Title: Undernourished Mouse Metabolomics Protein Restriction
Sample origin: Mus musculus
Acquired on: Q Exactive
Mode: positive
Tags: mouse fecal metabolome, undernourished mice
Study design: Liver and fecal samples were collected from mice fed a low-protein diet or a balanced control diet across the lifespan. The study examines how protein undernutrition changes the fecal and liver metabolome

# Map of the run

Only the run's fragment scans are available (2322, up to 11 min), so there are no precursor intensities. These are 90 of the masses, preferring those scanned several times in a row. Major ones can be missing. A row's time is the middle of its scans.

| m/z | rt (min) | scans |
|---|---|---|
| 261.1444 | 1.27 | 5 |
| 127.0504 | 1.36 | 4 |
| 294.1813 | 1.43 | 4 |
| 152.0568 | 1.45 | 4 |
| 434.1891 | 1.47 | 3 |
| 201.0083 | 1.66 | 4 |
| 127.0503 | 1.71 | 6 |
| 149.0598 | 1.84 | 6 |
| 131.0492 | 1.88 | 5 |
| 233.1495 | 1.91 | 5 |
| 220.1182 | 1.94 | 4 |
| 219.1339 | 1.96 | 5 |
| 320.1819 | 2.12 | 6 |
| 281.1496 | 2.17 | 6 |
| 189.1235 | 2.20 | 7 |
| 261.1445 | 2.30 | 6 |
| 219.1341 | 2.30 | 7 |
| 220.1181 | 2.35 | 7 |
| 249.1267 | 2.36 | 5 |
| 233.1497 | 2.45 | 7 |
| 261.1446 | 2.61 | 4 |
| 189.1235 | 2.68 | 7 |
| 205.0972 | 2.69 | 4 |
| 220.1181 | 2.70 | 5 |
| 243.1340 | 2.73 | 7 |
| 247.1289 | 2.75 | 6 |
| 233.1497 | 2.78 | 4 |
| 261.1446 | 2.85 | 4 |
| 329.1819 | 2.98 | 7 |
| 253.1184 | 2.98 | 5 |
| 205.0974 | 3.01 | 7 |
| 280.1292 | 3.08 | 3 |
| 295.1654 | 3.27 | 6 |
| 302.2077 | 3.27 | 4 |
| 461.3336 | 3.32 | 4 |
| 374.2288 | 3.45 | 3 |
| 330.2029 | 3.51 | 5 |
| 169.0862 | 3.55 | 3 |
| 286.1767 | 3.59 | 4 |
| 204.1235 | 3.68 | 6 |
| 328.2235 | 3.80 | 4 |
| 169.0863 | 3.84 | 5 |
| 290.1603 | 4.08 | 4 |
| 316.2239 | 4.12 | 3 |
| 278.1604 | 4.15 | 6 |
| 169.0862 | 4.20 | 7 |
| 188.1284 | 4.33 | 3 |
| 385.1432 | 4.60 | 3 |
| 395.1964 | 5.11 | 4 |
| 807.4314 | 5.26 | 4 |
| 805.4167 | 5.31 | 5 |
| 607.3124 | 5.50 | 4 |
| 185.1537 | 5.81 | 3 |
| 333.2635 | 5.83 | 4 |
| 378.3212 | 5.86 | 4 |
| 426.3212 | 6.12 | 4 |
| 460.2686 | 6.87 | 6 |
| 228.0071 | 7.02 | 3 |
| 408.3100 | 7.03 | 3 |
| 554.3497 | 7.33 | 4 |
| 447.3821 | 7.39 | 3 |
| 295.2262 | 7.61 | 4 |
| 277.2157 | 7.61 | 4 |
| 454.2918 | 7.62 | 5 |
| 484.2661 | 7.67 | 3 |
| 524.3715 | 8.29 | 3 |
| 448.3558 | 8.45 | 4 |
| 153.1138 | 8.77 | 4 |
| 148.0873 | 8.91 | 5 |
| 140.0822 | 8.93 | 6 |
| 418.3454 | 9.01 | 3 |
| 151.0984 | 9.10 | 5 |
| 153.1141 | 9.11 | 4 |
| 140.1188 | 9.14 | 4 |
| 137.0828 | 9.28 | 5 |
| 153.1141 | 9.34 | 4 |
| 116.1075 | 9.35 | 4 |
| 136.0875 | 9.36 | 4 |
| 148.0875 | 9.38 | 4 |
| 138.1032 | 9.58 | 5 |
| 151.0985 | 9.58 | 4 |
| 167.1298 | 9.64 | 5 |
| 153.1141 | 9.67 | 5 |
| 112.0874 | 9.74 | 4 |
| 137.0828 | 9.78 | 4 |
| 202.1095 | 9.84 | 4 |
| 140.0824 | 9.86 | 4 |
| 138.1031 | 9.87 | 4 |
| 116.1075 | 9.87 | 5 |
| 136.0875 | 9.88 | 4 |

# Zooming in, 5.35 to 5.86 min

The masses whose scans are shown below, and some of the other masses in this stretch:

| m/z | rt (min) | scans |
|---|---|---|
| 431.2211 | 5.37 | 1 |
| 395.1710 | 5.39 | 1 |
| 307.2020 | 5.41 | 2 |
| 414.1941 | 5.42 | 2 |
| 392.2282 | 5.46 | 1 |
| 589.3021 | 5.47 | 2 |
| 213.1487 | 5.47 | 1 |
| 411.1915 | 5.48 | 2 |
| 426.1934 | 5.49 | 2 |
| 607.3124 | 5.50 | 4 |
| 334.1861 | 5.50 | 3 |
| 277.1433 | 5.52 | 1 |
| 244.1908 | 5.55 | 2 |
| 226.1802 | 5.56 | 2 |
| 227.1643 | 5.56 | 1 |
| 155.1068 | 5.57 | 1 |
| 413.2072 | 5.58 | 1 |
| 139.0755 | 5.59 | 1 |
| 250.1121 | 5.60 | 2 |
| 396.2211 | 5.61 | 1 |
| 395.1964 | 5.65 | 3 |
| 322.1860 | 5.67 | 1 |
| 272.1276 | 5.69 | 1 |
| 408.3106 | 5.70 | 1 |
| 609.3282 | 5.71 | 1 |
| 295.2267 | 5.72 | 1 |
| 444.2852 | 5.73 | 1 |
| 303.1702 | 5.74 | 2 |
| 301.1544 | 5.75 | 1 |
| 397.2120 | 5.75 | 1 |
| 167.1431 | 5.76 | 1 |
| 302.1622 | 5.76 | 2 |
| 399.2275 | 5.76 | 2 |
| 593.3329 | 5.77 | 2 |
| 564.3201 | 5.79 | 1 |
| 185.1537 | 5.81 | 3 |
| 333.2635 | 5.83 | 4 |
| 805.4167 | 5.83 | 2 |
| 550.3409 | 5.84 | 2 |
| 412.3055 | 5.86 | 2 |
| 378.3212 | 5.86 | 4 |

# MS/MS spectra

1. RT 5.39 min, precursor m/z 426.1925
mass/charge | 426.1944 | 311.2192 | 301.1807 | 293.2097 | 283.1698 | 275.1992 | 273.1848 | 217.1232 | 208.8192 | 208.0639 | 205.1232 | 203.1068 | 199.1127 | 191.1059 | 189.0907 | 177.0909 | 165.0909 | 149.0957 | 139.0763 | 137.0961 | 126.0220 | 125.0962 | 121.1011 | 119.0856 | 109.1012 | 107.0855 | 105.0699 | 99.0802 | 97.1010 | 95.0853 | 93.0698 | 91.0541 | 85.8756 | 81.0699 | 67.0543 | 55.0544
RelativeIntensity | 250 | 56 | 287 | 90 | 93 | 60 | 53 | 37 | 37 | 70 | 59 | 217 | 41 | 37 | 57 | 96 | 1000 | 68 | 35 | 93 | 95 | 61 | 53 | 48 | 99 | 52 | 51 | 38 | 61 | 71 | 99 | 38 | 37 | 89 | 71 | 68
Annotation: Composition C21H32NO6S+; not identified further.
Annotated peaks:
  55.0544 C4H7+
  67.0543 C5H7+
  81.0699 C6H9+
  93.0698 C7H9+
  95.0853 C7H11+
  97.1010 C7H13+
  105.0699 C8H9+
  107.0855 C8H11+
  109.1012 C8H13+
  119.0856 C9H11+
  121.1011 C9H13+
  125.0962 C8H13O+
  126.0220 C2H8NO3S+
  137.0961 C9H13O+
  149.0957 C10H13O+
  165.0909 C10H13O2+
  177.0909 C11H13O2+
  189.0907 C12H13O2+
  203.1068 C13H15O2+
  205.1232 C13H17O2+
  208.0639 C7H14NO4S+
  273.1848 C18H25O2+
  275.1992 C18H27O2+
  283.1698 C19H23O2+
  293.2097 C18H29O3+
  301.1807 C19H25O3+
  426.1944 C21H32NO6S+ (precursor)

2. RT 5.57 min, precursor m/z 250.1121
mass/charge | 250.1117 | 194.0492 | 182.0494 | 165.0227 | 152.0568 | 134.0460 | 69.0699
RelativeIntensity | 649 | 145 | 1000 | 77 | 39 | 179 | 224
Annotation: Composition C11H16N5S+; not identified further.
Annotated peaks:
  69.0699 C5H9+
  134.0460 C5H4N5+
  165.0227 C6H5N4S+
  182.0494 C6H8N5S+
  194.0492 C7H8N5S+
  250.1117 C11H16N5S+ (precursor)

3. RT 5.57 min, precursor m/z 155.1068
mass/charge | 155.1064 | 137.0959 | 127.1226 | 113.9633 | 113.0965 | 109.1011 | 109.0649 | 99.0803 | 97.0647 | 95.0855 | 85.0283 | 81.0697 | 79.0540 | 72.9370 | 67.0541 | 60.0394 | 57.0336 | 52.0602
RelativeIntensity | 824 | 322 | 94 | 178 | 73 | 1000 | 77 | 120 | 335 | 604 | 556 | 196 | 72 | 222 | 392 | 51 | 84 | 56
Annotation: Likely formula C9H14O2 ([M+H]+, ion C9H15O2+).
Ranked candidates for C9H14O2 [M+H]+:
  0.10 non-6-ene-2,4-dione, CCC=CCC(=O)CC(C)=O
  0.04 4-Oxo-2-nonenal, CCCCCC(=O)C=CC=O
  0.86 none of these
Annotated peaks:
  57.0336 C3H5O+
  67.0541 C5H7+
  79.0540 C6H7+
  81.0697 C6H9+
  85.0283 C4H5O2+
  95.0855 C7H11+
  97.0647 C6H9O+
  99.0803 C6H11O+
  109.0649 C7H9O+
  109.1011 C8H13+
  113.0965 C7H13O+
  137.0959 C9H13O+
  155.1064 C9H15O2+ (precursor)

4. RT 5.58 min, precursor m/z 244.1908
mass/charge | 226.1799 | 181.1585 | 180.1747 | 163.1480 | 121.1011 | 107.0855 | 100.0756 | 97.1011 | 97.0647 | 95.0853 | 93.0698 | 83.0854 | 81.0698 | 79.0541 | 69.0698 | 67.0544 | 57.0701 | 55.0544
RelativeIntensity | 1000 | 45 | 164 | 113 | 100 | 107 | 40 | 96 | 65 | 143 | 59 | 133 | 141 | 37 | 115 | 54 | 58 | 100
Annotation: Likely formula C13H25NO3 ([M+H]+, ion C13H26NO3+). Class: Fatty Acyls.
Ranked candidates for C13H25NO3 [M+H]+:
  0.21 13-amino-13-oxotridecanoic acid, NC(=O)CCCCCCCCCCCC(=O)O (in silico)
  0.79 none of these
Annotated peaks:
  55.0544 C4H7+
  57.0701 C4H9+
  67.0544 C5H7+
  69.0698 C5H9+
  81.0698 C6H9+
  83.0854 C6H11+
  93.0698 C7H9+
  95.0853 C7H11+
  97.0647 C6H9O+
  97.1011 C7H13+
  100.0756 C5H10NO+
  107.0855 C8H11+
  121.1011 C9H13+
  163.1480 C12H19+
  180.1747 C12H22N+
  181.1585 C12H21O+
  226.1799 C13H24NO2+

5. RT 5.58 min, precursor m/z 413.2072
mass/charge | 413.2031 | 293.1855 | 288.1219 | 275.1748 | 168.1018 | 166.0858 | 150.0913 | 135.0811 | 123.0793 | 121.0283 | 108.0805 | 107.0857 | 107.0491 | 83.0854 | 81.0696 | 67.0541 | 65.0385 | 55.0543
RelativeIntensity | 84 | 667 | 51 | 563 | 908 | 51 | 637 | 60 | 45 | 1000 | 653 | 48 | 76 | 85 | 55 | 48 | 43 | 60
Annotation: Composition C23H29N2O5+; not identified further.
Annotated peaks:
  55.0543 C4H7+
  65.0385 C5H5+
  67.0541 C5H7+
  81.0696 C6H9+
  83.0854 C6H11+
  107.0491 C7H7O+
  107.0857 C8H11+
  108.0805 C7H10N+
  121.0283 C7H5O2+
  135.0811 C9H11O+
  150.0913 C9H12NO+
  166.0858 C9H12NO2+
  168.1018 C9H14NO2+
  275.1748 C16H23N2O2+
  288.1219 C16H18NO4+
  293.1855 C16H25N2O3+
  413.2031 C23H29N2O5+ (precursor)

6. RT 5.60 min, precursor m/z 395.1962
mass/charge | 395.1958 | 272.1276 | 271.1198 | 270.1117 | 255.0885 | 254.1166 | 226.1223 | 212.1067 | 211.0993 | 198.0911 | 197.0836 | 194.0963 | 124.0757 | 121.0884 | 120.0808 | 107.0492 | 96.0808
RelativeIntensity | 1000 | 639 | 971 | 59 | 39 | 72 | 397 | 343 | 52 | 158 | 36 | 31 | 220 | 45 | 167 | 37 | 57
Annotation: Composition C23H27N2O4+; not identified further. Another ion of the same compound would help confirm this.
Annotated peaks:
  96.0808 C6H10N+
  120.0808 C8H10N+
  124.0757 C7H10NO+
  198.0911 C13H12NO+
  212.1067 C14H14NO+
  226.1223 C15H16NO+
  254.1166 C16H16NO2+
  270.1117 C16H16NO3+
  271.1198 C16H17NO3+•
  272.1276 C16H18NO3+
  395.1958 C23H27N2O4+ (precursor)

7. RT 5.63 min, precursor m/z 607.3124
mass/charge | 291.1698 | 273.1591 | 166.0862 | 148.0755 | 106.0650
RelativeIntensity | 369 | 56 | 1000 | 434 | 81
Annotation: Composition C33H43N4O7+; not identified further. Class: Tetrapyrroles and derivatives.
Annotated peaks:
  106.0650 C7H8N+
  148.0755 C9H10NO+
  166.0862 C9H12NO2+
  273.1591 C16H21N2O2+
  291.1698 C16H23N2O3+

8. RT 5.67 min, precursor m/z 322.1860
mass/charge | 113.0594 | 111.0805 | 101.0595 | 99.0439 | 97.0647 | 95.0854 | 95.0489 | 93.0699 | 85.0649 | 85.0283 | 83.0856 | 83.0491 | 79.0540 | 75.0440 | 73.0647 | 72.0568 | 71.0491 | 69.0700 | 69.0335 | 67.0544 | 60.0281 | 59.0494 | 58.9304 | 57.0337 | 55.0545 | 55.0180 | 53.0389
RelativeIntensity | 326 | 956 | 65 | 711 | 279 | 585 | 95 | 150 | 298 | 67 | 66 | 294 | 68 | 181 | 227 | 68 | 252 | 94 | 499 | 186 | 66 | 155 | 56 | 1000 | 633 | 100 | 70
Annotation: Likely formula C14H24O7 ([M+NH4]+, ion C14H28NO7+).
Ranked candidates for C14H24O7 [M+NH4]+:
  0.07 OCC(COCC1CO1)(COCC1CO1)COCC1CO1
  0.03 1,2,4-tris(oxiran-2-ylmethoxy)pentan-3-ol, CC(OCC1CO1)C(O)C(COCC1CO1)OCC1CO1
  0.90 none of these
Annotated peaks:
  53.0389 C4H5+
  55.0180 C3H3O+
  55.0545 C4H7+
  57.0337 C3H5O+
  59.0494 C3H7O+
  67.0544 C5H7+
  69.0335 C4H5O+
  69.0700 C5H9+
  71.0491 C4H7O+
  73.0647 C4H9O+
  75.0440 C3H7O2+
  79.0540 C6H7+
  83.0491 C5H7O+
  83.0856 C6H11+
  85.0283 C4H5O2+
  85.0649 C5H9O+
  93.0699 C7H9+
  95.0489 C6H7O+
  95.0854 C7H11+
  97.0647 C6H9O+
  99.0439 C5H7O2+
  101.0595 C5H9O2+
  111.0805 C7H11O+
  113.0594 C6H9O2+

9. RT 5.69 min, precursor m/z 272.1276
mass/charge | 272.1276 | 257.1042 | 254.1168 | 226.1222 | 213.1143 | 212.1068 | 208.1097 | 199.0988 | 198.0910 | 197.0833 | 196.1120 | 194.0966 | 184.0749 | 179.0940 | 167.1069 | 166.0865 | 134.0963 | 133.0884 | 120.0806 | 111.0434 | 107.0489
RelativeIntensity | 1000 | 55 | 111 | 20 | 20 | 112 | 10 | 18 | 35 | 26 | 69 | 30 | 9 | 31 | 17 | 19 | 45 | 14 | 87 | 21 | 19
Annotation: Composition C16H18NO3+; not identified further.
Annotated peaks:
  107.0489 C7H7O+
  111.0434 C6H7O2+
  120.0806 C8H10N+
  134.0963 C9H12N+
  166.0865 C9H12NO2+
  167.1069 C10H15O2+
  179.0940 C10H13NO2+•
  184.0749 C12H10NO+
  194.0966 C14H12N+
  196.1120 C14H14N+
  197.0833 C13H11NO+•
  198.0910 C13H12NO+
  199.0988 C13H13NO+•
  212.1068 C14H14NO+
  213.1143 C14H15NO+•
  226.1222 C15H16NO+
  254.1168 C16H16NO2+
  257.1042 C15H15NO3+•
  272.1276 C16H18NO3+ (precursor)

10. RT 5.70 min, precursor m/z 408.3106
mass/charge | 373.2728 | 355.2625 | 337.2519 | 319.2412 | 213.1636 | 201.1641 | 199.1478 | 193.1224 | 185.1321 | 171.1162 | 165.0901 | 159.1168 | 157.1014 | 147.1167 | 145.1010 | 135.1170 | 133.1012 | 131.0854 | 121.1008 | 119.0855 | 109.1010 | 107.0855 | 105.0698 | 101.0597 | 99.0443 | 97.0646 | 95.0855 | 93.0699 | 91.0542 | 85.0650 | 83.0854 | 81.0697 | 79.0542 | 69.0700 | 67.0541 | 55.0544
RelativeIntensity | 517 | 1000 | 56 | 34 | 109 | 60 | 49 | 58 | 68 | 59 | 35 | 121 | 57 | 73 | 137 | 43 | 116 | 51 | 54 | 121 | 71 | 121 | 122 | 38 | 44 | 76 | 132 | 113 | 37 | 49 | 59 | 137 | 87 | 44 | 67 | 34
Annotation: Composition C24H42NO4+; not identified further.
Ranked candidates for C24H38O4 [M+NH4]+:
  0.37 Apocholic acid, CC(CCC(=O)O)C1CCC2=C3CCC4CC(O)CCC4(C)C3CC(O)C21C
  0.07 7alpha-hydroxy-3-oxo-5beta-cholan-24-oate, CC(CCC(=O)O)C1CCC2C3C(O)CC4CC(=O)CCC4(C)C3CCC12C
  0.56 none of these
Annotated peaks:
  67.0541 C5H7+
  69.0700 C5H9+
  79.0542 C6H7+
  81.0697 C6H9+
  83.0854 C6H11+
  85.0650 C5H9O+
  93.0699 C7H9+
  95.0855 C7H11+
  97.0646 C6H9O+
  99.0443 C5H7O2+
  105.0698 C8H9+
  107.0855 C8H11+
  109.1010 C8H13+
  119.0855 C9H11+
  121.1008 C9H13+
  131.0854 C10H11+
  133.1012 C10H13+
  135.1170 C10H15+
  145.1010 C11H13+
  147.1167 C11H15+
  157.1014 C12H13+
  159.1168 C12H15+
  171.1162 C13H15+
  185.1321 C14H17+
  193.1224 C12H17O2+
  199.1478 C15H19+
  201.1641 C15H21+
  213.1636 C16H21+
  337.2519 C24H33O+
  355.2625 C24H35O2+
  373.2728 C24H37O3+

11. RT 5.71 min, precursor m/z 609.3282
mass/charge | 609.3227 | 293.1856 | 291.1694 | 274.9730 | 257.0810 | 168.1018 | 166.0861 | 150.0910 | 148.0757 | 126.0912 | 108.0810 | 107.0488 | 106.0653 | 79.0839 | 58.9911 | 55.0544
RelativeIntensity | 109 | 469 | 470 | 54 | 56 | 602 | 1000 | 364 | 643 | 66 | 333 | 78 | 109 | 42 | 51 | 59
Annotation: Composition C33H45N4O7+; not identified further. Class: Tetrapyrroles and derivatives.
Annotated peaks:
  55.0544 C4H7+
  106.0653 C7H8N+
  107.0488 C7H7O+
  108.0810 C7H10N+
  126.0912 C7H12NO+
  148.0757 C9H10NO+
  150.0910 C9H12NO+
  166.0861 C9H12NO2+
  168.1018 C9H14NO2+
  291.1694 C16H23N2O3+
  293.1856 C16H25N2O3+
  609.3227 C33H45N4O7+ (precursor)

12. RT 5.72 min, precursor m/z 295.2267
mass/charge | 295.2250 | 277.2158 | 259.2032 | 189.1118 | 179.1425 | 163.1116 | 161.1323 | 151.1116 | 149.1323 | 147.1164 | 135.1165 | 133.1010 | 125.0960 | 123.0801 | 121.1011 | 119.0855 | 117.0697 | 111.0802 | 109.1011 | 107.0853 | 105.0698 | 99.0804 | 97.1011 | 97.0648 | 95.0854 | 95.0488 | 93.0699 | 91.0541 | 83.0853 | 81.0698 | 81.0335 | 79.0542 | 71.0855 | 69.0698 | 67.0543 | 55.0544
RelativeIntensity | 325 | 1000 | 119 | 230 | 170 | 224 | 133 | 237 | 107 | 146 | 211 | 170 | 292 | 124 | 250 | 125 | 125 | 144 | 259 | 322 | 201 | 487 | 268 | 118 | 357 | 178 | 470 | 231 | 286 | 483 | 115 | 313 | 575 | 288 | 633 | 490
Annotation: Composition C18H31O3+; not identified further.
Annotated peaks:
  55.0544 C4H7+
  67.0543 C5H7+
  69.0698 C5H9+
  71.0855 C5H11+
  79.0542 C6H7+
  81.0335 C5H5O+
  81.0698 C6H9+
  83.0853 C6H11+
  91.0541 C7H7+
  93.0699 C7H9+
  95.0488 C6H7O+
  95.0854 C7H11+
  97.0648 C6H9O+
  97.1011 C7H13+
  99.0804 C6H11O+
  105.0698 C8H9+
  107.0853 C8H11+
  109.1011 C8H13+
  111.0802 C7H11O+
  117.0697 C9H9+
  119.0855 C9H11+
  121.1011 C9H13+
  123.0801 C8H11O+
  125.0960 C8H13O+
  133.1010 C10H13+
  135.1165 C10H15+
  147.1164 C11H15+
  149.1323 C11H17+
  151.1116 C10H15O+
  161.1323 C12H17+
  163.1116 C11H15O+
  179.1425 C12H19O+
  277.2158 C18H29O2+
  295.2250 C18H31O3+ (precursor)

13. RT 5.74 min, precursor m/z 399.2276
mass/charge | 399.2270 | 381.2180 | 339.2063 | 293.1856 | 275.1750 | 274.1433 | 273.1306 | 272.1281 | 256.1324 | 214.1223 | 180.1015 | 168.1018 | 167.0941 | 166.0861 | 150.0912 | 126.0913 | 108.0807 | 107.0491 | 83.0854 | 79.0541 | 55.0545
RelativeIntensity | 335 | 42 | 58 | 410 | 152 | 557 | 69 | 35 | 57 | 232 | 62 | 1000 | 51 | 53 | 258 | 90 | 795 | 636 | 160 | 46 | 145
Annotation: Tentative composition C23H31N2O4+.
Annotated peaks:
  55.0545 C4H7+
  79.0541 C6H7+
  83.0854 C6H11+
  107.0491 C7H7O+
  108.0807 C7H10N+
  126.0913 C7H12NO+
  150.0912 C9H12NO+
  166.0861 C9H12NO2+
  168.1018 C9H14NO2+
  180.1015 C10H14NO2+
  214.1223 C14H16NO+
  256.1324 C16H18NO2+
  274.1433 C16H20NO3+
  275.1750 C16H23N2O2+
  293.1856 C16H25N2O3+
  339.2063 C21H27N2O2+
  381.2180 C23H29N2O3+
  399.2270 C23H31N2O4+ (precursor)

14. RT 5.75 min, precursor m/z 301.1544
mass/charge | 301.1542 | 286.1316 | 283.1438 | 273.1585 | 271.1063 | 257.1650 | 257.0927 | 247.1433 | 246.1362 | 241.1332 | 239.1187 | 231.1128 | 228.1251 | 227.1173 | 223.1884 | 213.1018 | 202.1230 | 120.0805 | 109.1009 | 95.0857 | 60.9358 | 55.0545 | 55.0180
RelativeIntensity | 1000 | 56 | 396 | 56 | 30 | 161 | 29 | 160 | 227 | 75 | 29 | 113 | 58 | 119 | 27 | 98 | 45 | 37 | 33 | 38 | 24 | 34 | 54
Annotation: Likely formula C17H20N2O3 ([M+H]+, ion C17H21N2O3+).
Ranked candidates for C17H20N2O3 [M+H]+:
  0.16 C=CC1=C(C)C(=O)NC1=CC1=NC(C)C(CCC(=O)O)=C1C
  0.06 C=CC1=C(C)C(=Cc2[nH]c(C)c(CCC(=O)O)c2C)NC1=O
  0.78 none of these
Annotated peaks:
  55.0180 C3H3O+
  55.0545 C4H7+
  95.0857 C7H11+
  109.1009 C8H13+
  120.0805 C8H10N+
  202.1230 C13H16NO+
  213.1018 C13H13N2O+
  227.1173 C14H15N2O+
  228.1251 C14H16N2O+•
  231.1128 C13H15N2O2+
  239.1187 C15H15N2O+
  241.1332 C15H17N2O+
  246.1362 C14H18N2O2+•
  247.1433 C14H19N2O2+
  257.0927 C14H13N2O3+
  257.1650 C16H21N2O+
  273.1585 C16H21N2O2+
  283.1438 C17H19N2O2+
  286.1316 C16H18N2O3+•
  301.1542 C17H21N2O3+ (precursor)

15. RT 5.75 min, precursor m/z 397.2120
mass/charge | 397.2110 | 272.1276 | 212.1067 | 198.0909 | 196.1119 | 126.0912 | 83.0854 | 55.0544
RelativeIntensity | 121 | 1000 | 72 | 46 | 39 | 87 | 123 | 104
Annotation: Composition C23H29N2O4+; not identified further.
Annotated peaks:
  55.0544 C4H7+
  83.0854 C6H11+
  126.0912 C7H12NO+
  198.0909 C13H12NO+
  212.1067 C14H14NO+
  272.1276 C16H18NO3+
  397.2110 C23H29N2O4+ (precursor)

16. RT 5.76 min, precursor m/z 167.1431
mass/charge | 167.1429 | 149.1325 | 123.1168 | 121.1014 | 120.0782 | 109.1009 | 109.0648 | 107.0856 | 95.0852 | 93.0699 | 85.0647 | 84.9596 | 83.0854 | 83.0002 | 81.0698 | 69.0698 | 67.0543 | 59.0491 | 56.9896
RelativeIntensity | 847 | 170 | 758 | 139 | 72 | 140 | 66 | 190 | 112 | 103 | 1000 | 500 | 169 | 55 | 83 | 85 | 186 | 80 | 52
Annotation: Composition C11H19O+; not identified further.
Annotated peaks:
  59.0491 C3H7O+
  67.0543 C5H7+
  69.0698 C5H9+
  81.0698 C6H9+
  83.0854 C6H11+
  85.0647 C5H9O+
  93.0699 C7H9+
  95.0852 C7H11+
  107.0856 C8H11+
  109.0648 C7H9O+
  109.1009 C8H13+
  121.1014 C9H13+
  123.1168 C9H15+
  149.1325 C11H17+
  167.1429 C11H19O+ (precursor)

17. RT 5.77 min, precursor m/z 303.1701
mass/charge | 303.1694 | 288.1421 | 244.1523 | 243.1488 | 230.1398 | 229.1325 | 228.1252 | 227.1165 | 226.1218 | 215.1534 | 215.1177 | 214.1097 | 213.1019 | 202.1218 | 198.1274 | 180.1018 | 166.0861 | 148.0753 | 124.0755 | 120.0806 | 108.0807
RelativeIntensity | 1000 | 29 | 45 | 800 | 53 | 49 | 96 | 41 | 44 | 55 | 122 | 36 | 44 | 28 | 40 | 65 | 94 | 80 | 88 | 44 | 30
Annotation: Composition C17H23N2O3+; not identified further. Class: Tetrapyrroles and derivatives.
Annotated peaks:
  120.0806 C8H10N+
  124.0755 C7H10NO+
  148.0753 C9H10NO+
  166.0861 C9H12NO2+
  180.1018 C10H14NO2+
  198.1274 C14H16N+
  213.1019 C13H13N2O+
  215.1177 C13H15N2O+
  215.1534 C14H19N2+
  226.1218 C15H16NO+
  228.1252 C14H16N2O+•
  229.1325 C14H17N2O+
  243.1488 C15H19N2O+
  303.1694 C17H23N2O3+ (precursor)

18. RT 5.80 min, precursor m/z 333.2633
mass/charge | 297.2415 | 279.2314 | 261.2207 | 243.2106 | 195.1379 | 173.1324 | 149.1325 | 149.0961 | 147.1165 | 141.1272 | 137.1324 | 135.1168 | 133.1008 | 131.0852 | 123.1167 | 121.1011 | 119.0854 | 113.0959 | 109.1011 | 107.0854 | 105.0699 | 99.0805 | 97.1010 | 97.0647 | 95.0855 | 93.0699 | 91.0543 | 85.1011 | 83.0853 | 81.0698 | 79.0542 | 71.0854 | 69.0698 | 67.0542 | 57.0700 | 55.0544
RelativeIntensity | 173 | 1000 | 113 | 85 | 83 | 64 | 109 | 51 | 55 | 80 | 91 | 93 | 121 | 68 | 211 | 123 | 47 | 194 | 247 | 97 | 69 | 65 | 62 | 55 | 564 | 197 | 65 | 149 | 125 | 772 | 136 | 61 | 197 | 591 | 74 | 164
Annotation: Likely formula C18H36O5 ([M+H]+, ion C18H37O5+). Class: Fatty Acyls.
Ranked candidates for C18H36O5 [M+H]+:
  0.05 CCCCCC(O)C(O)CC(O)CCCCCCCCC(=O)O (in silico)
  0.04 9,10,13-trihydroxystearic acid, CCCCCC(O)CCC(O)C(O)CCCCCCCC(=O)O
  0.03 9,12,13-trihydroxyoctadecanoic acid, CCCCCC(O)C(O)CCC(O)CCCCCCCC(=O)O (in silico)
  0.88 none of these
Annotated peaks:
  55.0544 C4H7+
  57.0700 C4H9+
  67.0542 C5H7+
  69.0698 C5H9+
  71.0854 C5H11+
  79.0542 C6H7+
  81.0698 C6H9+
  83.0853 C6H11+
  85.1011 C6H13+
  91.0543 C7H7+
  93.0699 C7H9+
  95.0855 C7H11+
  97.0647 C6H9O+
  97.1010 C7H13+
  99.0805 C6H11O+
  105.0699 C8H9+
  107.0854 C8H11+
  109.1011 C8H13+
  113.0959 C7H13O+
  119.0854 C9H11+
  121.1011 C9H13+
  123.1167 C9H15+
  131.0852 C10H11+
  133.1008 C10H13+
  135.1168 C10H15+
  137.1324 C10H17+
  141.1272 C9H17O+
  147.1165 C11H15+
  149.0961 C10H13O+
  149.1325 C11H17+
  173.1324 C13H17+
  243.2106 C18H27+
  261.2207 C18H29O+
  279.2314 C18H31O2+
  297.2415 C18H33O3+

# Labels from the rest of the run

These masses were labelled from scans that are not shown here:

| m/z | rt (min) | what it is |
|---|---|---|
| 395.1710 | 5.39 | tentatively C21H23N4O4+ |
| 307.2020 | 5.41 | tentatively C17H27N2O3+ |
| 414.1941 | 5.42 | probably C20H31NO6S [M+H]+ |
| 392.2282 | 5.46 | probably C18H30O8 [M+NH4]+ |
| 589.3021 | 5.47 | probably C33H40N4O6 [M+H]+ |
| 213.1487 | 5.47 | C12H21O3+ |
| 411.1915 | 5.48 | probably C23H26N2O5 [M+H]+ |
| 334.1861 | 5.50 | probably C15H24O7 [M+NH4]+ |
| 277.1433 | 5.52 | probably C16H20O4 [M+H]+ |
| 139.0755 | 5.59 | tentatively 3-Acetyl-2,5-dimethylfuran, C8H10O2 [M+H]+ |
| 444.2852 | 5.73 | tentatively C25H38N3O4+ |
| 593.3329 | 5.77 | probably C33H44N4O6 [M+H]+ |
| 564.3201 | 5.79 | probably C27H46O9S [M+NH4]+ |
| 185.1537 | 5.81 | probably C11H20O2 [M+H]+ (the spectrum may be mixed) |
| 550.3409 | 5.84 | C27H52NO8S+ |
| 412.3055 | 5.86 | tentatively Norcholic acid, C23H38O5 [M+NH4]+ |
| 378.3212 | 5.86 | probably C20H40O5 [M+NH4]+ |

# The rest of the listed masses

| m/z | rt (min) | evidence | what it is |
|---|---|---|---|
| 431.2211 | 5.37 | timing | probably [M+NH4]+ of the molecule that gives 414.1941 (C20H31NO6S) |
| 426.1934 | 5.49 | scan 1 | C21H32NO6S+ |
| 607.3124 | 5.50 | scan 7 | C33H43N4O7+ |
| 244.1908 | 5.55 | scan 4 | probably C13H25NO3 [M+H]+ |
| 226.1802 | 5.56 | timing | probably [M+H-H2O]+ of the molecule that gives 244.1908 (C13H25NO3) |
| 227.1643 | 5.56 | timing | probably [M+H-NH3]+ of the molecule that gives 244.1908 (C13H25NO3) |
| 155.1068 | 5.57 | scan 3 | probably C9H14O2 [M+H]+ |
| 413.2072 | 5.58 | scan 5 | C23H29N2O5+ |
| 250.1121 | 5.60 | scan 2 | C11H16N5S+ |
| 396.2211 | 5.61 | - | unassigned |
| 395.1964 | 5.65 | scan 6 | probably C23H27N2O4+ |
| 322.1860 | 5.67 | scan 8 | probably C14H24O7 [M+NH4]+ |
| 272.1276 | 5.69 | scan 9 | C16H18NO3+ |
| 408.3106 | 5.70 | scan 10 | C24H42NO4+ |
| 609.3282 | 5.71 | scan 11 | C33H45N4O7+ |
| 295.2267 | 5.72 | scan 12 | C18H31O3+ |
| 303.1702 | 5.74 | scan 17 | C17H23N2O3+ |
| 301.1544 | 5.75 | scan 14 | probably C17H20N2O3 [M+H]+ |
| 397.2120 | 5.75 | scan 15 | C23H29N2O4+ |
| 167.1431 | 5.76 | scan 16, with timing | probably [M+H-H2O]+ of the molecule that gives 185.1537 (C11H20O2) |
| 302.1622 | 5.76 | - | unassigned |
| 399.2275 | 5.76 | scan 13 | tentatively C23H31N2O4+ |
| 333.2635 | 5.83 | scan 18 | probably C18H36O5 [M+H]+ |
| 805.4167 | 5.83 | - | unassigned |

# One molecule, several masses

- At 5.42 min, 2 masses probably come from one molecule, C20H31NO6S: 414.1941 [M+H]+ and 431.2211 [M+NH4]+.
- At 5.55 min, 3 masses probably come from one molecule, C13H25NO3: 244.1908 [M+H]+, 226.1802 [M+H-H2O]+ and 227.1643 [M+H-NH3]+.
- At 5.81 min, 2 masses probably come from one molecule, C11H20O2: 185.1537 [M+H]+ and 167.1431 [M+H-H2O]+.